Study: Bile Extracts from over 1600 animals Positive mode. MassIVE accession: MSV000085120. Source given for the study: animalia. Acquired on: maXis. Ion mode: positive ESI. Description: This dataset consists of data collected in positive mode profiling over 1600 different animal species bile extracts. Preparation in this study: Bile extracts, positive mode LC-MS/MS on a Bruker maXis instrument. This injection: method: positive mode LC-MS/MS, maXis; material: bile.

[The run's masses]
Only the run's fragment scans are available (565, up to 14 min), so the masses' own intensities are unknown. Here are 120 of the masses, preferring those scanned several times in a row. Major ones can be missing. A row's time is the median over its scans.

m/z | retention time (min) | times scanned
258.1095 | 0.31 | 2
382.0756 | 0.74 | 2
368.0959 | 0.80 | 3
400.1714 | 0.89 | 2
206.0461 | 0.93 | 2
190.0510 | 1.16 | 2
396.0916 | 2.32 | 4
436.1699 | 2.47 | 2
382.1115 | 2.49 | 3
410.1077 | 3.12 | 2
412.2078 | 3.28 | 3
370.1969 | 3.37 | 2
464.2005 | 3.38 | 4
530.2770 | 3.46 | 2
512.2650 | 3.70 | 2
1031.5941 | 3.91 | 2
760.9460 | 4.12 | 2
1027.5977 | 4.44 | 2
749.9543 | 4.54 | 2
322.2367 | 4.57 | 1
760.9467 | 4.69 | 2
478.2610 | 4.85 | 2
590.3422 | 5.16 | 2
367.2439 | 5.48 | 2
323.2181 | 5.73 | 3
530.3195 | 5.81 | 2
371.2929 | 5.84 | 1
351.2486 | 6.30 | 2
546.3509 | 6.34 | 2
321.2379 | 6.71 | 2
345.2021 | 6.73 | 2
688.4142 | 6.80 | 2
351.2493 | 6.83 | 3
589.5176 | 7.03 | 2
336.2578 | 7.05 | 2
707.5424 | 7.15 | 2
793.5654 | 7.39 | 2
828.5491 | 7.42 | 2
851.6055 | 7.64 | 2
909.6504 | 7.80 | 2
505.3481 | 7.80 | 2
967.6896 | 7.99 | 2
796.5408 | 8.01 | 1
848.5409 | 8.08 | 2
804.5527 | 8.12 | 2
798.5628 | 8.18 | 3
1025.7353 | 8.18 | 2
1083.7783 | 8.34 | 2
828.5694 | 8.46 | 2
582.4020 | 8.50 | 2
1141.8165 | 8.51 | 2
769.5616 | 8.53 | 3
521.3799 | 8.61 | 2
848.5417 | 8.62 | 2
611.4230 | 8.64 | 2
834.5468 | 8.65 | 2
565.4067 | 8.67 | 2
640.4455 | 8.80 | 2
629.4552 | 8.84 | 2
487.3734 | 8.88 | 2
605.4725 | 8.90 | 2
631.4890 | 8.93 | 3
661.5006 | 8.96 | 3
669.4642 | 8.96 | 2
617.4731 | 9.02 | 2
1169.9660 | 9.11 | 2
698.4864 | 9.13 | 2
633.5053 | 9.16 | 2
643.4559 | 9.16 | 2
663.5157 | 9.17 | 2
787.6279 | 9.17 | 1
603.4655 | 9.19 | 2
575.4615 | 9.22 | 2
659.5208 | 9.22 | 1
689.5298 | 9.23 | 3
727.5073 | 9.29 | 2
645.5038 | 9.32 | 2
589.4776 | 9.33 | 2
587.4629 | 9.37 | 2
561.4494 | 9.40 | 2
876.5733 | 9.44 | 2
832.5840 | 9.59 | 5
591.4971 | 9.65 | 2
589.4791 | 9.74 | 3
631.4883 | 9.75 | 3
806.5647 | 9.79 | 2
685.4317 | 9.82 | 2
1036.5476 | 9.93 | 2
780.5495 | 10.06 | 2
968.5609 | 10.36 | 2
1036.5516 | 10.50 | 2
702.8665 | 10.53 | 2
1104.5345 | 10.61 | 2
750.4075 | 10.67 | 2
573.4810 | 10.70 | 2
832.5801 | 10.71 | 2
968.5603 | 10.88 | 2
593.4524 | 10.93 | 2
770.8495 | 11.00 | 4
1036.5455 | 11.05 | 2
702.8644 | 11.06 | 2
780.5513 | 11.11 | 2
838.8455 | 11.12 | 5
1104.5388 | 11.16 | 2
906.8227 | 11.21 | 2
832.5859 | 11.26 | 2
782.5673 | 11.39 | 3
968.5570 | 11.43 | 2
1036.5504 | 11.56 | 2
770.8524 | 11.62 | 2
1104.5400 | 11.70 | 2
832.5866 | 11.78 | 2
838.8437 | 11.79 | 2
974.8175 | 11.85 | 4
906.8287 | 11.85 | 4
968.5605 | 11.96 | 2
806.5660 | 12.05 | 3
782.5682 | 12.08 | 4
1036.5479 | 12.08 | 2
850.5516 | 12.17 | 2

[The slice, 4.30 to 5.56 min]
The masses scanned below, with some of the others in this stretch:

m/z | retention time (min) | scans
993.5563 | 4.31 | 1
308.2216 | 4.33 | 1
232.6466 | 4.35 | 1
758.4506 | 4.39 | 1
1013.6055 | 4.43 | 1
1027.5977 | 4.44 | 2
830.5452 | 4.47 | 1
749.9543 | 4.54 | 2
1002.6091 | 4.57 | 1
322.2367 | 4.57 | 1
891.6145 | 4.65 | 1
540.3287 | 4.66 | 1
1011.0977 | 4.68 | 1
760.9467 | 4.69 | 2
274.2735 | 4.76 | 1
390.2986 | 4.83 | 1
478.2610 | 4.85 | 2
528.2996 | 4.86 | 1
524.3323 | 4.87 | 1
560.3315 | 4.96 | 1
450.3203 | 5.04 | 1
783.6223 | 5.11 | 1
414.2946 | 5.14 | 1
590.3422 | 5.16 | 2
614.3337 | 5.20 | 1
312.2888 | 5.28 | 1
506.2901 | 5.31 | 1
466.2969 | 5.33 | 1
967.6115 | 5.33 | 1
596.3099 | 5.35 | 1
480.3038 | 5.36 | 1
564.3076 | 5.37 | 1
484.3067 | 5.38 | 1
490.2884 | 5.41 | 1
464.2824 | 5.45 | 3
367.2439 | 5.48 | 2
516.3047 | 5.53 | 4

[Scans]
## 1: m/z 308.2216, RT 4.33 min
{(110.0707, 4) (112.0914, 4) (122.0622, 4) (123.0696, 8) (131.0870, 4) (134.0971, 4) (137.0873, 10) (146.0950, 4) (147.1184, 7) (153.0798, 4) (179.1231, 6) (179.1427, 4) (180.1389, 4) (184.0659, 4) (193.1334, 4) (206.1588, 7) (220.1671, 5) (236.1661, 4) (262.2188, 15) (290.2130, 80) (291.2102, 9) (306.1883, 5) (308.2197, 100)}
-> Likely formula C18H29NO3 ([M+H]+, ion C18H30NO3+). (p = 0.77).
Candidates for C18H29NO3 [M+H]+, with the chance of each:
- O=C(O)CC1(CN2CC3(CCCCC3)CC2=O)CCCCC1 0.39
- 1-hydroxy-12-(5-hydroxy-6-methylpyridin-2-yl)dodecan-6-one, Cc1nc(CCCCCCC(=O)CCCCCO)ccc1O 0.06
- other 0.55
Peaks:
- 122.0622 C7H8NO+
- 131.0870 C10H11+
- 134.0971 C9H12N+
- 147.1184 C11H15+
- 179.1427 C12H19O+
- 180.1389 C11H18NO+
- 236.1661 C14H22NO2+
- 262.2188 C17H28NO+
- 290.2130 C18H28NO2+
- 308.2197 C18H30NO3+ (precursor)

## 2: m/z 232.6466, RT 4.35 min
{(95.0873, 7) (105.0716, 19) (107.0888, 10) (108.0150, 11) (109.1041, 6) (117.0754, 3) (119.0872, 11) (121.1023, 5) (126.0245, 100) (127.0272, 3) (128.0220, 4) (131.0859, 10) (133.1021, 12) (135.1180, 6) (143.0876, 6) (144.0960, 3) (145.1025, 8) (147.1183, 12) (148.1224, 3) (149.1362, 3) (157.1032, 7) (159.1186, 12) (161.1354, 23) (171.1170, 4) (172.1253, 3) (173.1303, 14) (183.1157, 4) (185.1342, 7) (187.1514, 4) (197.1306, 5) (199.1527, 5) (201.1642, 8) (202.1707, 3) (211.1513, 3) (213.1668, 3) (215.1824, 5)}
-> Unknown.

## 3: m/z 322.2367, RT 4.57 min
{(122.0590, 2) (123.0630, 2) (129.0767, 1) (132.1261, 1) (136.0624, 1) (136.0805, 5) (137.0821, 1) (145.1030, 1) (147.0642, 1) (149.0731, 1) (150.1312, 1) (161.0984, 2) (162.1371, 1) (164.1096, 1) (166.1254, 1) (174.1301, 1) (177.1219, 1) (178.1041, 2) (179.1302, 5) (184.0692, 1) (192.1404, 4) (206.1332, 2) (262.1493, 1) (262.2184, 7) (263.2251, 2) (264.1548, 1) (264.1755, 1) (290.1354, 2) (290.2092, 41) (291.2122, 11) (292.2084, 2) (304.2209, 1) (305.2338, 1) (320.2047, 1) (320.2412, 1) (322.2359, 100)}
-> Best ion formula, uncertain: C19H32NO3+. This scan alone may not settle the call.

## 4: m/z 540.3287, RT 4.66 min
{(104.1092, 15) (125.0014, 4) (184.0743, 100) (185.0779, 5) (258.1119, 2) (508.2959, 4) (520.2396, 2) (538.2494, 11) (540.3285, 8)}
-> Likely formula C25H50NO9P ([M+H]+, ion C25H51NO9P+). (p = 0.83). Class: Glycerophospholipids.
Peaks:
- 104.1092 C5H14NO+
- 125.0014 C2H6O4P+
- 184.0743 C5H15NO4P+
- 540.3285 C25H51NO9P+ (precursor)

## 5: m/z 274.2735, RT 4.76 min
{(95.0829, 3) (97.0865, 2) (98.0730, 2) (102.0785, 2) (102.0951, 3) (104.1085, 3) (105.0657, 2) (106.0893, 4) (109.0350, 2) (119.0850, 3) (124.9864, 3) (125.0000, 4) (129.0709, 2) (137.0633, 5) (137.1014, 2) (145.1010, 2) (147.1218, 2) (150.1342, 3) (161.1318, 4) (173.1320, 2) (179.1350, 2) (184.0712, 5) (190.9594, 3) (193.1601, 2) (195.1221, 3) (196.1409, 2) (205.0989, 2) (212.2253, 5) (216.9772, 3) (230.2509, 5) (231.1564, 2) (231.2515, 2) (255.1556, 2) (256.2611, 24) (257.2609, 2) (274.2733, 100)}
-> Best ion formula, uncertain: C16H36NO2+.

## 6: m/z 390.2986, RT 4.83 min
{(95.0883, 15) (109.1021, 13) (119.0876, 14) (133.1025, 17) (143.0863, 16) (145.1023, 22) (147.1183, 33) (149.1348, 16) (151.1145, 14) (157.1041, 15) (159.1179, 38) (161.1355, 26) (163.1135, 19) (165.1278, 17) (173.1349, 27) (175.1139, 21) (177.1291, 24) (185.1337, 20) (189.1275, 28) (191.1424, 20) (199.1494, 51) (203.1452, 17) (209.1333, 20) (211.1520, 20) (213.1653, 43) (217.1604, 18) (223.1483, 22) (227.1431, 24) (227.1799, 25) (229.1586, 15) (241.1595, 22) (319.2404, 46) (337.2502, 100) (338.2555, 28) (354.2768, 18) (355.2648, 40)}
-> Tentatively CC(CCC(N)=O)C1CCC2C3C(=O)CC4CC(O)CCC4(C)C3CCC12C (C24H39NO3, [M+H]+). (p = 0.55).
Candidates for C24H39NO3 [M+H]+, with the chance of each:
- CC(CCC(N)=O)C1CCC2C3C(=O)CC4CC(O)CCC4(C)C3CCC12C 0.55
- other 0.45
Peaks:
- 109.1021 C8H13+
- 119.0876 C9H11+
- 133.1025 C10H13+
- 143.0863 C11H11+
- 145.1023 C11H13+
- 147.1183 C11H15+
- 149.1348 C11H17+
- 159.1179 C12H15+
- 163.1135 C11H15O+
- 165.1278 C11H17O+
- 173.1349 C13H17+
- 175.1139 C12H15O+
- 177.1291 C12H17O+
- 185.1337 C14H17+
- 189.1275 C13H17O+
- 191.1424 C13H19O+
- 199.1494 C15H19+
- 203.1452 C14H19O+
- 209.1333 C16H17+
- 213.1653 C16H21+
- 217.1604 C15H21O+
- 227.1799 C17H23+
- 229.1586 C16H21O+
- 319.2404 C24H31+
- 337.2502 C24H33O+
- 354.2768 C24H36NO+
- 355.2648 C24H35O2+

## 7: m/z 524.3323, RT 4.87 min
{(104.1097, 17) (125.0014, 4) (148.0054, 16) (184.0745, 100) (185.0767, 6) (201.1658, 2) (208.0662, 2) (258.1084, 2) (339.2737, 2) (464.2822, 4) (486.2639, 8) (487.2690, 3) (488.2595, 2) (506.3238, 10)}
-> Tentatively the lipid LPC 17:1;O (C25H50NO8P, [M+H]+). (p = 0.65).
Peaks:
- 506.3238 C25H49NO7P+

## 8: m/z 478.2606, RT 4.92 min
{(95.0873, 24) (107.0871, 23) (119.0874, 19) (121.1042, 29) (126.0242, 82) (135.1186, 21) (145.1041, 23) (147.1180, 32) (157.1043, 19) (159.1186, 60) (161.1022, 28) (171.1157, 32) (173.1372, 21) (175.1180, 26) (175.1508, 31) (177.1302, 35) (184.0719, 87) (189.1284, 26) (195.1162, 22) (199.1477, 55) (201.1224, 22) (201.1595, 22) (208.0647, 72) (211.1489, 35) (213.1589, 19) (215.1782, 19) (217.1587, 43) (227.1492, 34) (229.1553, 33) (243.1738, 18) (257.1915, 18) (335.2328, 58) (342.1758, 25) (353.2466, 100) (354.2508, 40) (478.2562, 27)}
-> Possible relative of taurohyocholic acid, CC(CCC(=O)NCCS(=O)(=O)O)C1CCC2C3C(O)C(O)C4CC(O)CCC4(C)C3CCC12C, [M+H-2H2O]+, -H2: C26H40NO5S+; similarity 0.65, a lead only. Low-mass fragments fit 147.1180 C11H15+, 135.1186 C10H15+, 107.0871 C8H11+, 95.0873 C7H11+.

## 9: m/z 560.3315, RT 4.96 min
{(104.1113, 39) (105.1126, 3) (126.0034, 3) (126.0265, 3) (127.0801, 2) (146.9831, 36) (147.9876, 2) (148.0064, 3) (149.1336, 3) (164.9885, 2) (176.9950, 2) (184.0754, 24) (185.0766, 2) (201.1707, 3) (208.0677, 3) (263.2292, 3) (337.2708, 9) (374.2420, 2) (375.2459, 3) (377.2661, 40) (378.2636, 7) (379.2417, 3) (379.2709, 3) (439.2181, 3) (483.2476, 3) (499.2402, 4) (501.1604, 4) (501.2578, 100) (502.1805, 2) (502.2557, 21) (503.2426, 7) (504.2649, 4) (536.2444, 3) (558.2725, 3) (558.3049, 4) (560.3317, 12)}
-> Likely formula C26H52NO8P ([M+Na]+, ion C26H52NNaO8P+). (p = 0.95). Class: Glycerophospholipids.
Peaks:
- 337.2708 C19H38NaO3+
- 378.2636 C20H37NNaO4+
- 501.2578 C23H43NaO8P+
- 502.2557 C22H42NNaO8P+
- 560.3317 C26H52NNaO8P+ (precursor)

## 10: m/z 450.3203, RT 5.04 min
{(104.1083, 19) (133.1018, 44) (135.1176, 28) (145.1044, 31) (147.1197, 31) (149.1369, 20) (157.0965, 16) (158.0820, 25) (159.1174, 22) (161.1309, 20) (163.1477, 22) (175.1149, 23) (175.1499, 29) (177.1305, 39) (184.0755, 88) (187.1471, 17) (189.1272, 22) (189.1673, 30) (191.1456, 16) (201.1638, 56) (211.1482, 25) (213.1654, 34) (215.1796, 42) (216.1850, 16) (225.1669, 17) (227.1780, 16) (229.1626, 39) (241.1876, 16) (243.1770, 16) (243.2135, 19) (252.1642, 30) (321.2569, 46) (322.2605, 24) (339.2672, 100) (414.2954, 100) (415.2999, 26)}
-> Low-mass fragments fit 104.1083 C5H14NO+.

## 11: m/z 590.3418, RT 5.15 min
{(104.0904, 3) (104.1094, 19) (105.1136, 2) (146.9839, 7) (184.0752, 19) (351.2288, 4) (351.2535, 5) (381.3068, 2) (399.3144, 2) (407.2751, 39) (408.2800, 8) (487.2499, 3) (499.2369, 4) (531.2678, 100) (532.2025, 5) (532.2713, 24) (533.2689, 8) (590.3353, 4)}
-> Tentatively the lipid LPC 19:1;O2 (C27H54NO9P, [M+Na]+). (p = 0.55).
Peaks:
- 531.2678 C24H45NaO9P+

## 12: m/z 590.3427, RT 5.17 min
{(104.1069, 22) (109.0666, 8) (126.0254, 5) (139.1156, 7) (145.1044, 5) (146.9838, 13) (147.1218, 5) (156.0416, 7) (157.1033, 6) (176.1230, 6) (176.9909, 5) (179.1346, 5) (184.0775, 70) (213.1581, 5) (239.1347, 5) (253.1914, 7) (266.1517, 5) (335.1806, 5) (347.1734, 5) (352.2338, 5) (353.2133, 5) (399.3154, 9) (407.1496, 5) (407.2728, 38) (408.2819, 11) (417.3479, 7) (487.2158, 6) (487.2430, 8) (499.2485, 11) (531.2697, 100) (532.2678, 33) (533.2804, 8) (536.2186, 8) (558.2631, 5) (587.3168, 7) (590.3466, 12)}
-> Tentatively the lipid LPC 19:1;O2 (C27H54NO9P, [M+Na]+). This scan alone may not settle the call. (p = 0.51).
Peaks:
- 104.1069 C5H14NO+
- 109.0666 C7H9O+
- 157.1033 C12H13+
- 184.0775 C12H10NO+
- 353.2133 C16H34O6P+
- 407.1496 C15H29NaO9P+
- 417.3479 C24H50O3P+
- 487.2430 C22H41NaO8P+
- 531.2697 C24H45NaO9P+
- 532.2678 C23H44NNaO9P+
- 590.3466 C27H54NNaO9P+ (precursor)

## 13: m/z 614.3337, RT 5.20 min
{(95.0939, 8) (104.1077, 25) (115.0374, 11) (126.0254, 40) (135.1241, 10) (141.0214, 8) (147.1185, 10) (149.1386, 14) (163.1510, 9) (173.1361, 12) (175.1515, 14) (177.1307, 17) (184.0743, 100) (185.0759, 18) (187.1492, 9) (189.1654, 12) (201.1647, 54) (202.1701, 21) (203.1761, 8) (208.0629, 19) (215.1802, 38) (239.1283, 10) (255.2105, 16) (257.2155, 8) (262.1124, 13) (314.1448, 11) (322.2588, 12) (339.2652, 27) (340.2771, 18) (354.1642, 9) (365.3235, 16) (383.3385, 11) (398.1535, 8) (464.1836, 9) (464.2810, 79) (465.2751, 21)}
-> Low-mass fragments fit 149.1386 C5H17N4O+, 104.1077 C5H14NO+.

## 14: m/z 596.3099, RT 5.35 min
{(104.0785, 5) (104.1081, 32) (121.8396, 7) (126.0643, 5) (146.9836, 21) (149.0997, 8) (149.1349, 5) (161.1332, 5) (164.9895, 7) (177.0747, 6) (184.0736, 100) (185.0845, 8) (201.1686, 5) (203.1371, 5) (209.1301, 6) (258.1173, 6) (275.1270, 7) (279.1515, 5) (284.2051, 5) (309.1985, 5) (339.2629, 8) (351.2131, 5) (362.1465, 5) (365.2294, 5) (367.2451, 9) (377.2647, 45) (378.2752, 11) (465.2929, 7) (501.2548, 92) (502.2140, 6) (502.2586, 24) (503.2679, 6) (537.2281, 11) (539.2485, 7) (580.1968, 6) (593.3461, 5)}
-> Low-mass fragments fit 149.1349 C11H17+, 104.1081 C5H14NO+.

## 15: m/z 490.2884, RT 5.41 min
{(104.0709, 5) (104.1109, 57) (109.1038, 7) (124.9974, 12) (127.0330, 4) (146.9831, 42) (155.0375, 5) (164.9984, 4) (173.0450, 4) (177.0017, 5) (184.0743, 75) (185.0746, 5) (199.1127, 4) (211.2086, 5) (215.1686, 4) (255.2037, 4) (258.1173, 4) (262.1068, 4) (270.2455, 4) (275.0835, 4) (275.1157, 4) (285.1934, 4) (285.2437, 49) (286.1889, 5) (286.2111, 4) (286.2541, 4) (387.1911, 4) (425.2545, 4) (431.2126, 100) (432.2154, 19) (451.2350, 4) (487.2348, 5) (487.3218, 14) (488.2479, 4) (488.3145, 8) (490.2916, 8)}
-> Tentatively the lipid LPC 14:0 (C22H46NO7P, [M+Na]+).

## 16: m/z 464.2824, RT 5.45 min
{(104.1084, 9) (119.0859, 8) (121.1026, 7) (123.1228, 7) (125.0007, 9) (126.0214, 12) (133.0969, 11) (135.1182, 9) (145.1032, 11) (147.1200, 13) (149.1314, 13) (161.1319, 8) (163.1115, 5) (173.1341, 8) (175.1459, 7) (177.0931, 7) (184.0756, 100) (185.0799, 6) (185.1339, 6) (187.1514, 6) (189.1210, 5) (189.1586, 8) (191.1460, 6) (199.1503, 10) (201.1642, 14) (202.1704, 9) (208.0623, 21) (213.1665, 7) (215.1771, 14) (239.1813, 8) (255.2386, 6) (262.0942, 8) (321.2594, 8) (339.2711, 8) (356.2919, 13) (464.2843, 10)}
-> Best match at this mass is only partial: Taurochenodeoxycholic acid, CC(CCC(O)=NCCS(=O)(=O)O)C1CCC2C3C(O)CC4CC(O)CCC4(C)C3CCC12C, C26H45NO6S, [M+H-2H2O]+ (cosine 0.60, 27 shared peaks). Low-mass fragments fit 135.1182 C10H15+, 121.1026 C9H13+, 104.1084 C5H14NO+.

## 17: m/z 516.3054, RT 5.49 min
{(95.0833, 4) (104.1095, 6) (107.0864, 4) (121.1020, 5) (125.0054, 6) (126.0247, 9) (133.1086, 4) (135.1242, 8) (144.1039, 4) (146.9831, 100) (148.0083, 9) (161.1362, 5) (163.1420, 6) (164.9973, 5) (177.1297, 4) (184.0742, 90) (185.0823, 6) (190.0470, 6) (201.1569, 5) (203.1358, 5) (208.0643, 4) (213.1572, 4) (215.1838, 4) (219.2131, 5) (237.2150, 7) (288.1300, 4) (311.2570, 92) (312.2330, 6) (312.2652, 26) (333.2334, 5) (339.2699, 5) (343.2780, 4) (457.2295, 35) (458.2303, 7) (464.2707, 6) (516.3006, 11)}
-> Likely formula C26H46NO7P ([M+H]+, ion C26H47NO7P+). (p = 0.71).
Peaks:
- 107.0864 C8H11+
- 121.1020 C9H13+
- 144.1039 C7H14NO2+
- 146.9831 C4H4O4P+
- 177.1297 C12H17O+
- 184.0742 C5H15NO4P+
- 185.0823 C9H13O4+
- 190.0470 C3H13NO6P+
- 219.2131 C16H27+
- 311.2570 C19H35O3+
- 312.2330 C14H35NO4P+

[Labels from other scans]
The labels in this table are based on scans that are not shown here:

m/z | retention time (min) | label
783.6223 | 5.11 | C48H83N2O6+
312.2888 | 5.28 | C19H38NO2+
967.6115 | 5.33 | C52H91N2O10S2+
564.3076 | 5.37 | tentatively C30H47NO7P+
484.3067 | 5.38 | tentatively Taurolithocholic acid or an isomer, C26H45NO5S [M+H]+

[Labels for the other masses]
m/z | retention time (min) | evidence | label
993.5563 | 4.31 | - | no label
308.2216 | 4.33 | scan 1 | probably C18H29NO3 [M+H]+
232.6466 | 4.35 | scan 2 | no label
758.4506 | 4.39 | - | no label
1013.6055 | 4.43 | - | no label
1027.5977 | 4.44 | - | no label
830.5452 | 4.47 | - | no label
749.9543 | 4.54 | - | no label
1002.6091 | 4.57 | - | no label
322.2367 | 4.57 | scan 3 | tentatively C19H32NO3+
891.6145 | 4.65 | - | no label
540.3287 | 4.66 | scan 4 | probably C25H50NO9P [M+H]+
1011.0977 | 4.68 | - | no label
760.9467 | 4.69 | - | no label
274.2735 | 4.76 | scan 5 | tentatively C16H36NO2+
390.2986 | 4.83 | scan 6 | tentatively CC(CCC(N)=O)C1CCC2C3C(=O)CC4CC(O)CCC4(C)C3CCC12C, C24H39NO3 [M+H]+
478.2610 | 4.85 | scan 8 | no label
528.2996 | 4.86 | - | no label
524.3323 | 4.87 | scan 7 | tentatively LPC 17:1;O, C25H50NO8P [M+H]+
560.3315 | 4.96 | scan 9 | probably C26H52NO8P [M+Na]+
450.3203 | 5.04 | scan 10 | no label
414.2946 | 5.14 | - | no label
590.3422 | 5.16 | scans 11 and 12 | tentatively LPC 19:1;O2, C27H54NO9P [M+Na]+
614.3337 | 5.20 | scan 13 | no label
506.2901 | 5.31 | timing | probably [M+Na]+ of the molecule that gives 484.3067 (tentatively Taurolithocholic acid or an isomer)
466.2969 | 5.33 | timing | probably [M+H-H2O]+ of the molecule that gives 484.3067 (tentatively Taurolithocholic acid or an isomer)
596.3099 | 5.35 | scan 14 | no label
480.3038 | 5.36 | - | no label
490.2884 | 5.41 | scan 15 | tentatively LPC 14:0, C22H46NO7P [M+Na]+
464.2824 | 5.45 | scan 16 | no label
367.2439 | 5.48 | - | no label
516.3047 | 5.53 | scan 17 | probably C26H46NO7P [M+H]+

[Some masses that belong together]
- At 5.38 min, 3 masses probably come from one molecule, tentatively Taurolithocholic acid or an isomer (C26H45NO5S): 484.3067 [M+H]+, 506.2901 [M+Na]+ and 466.2969 [M+H-H2O]+.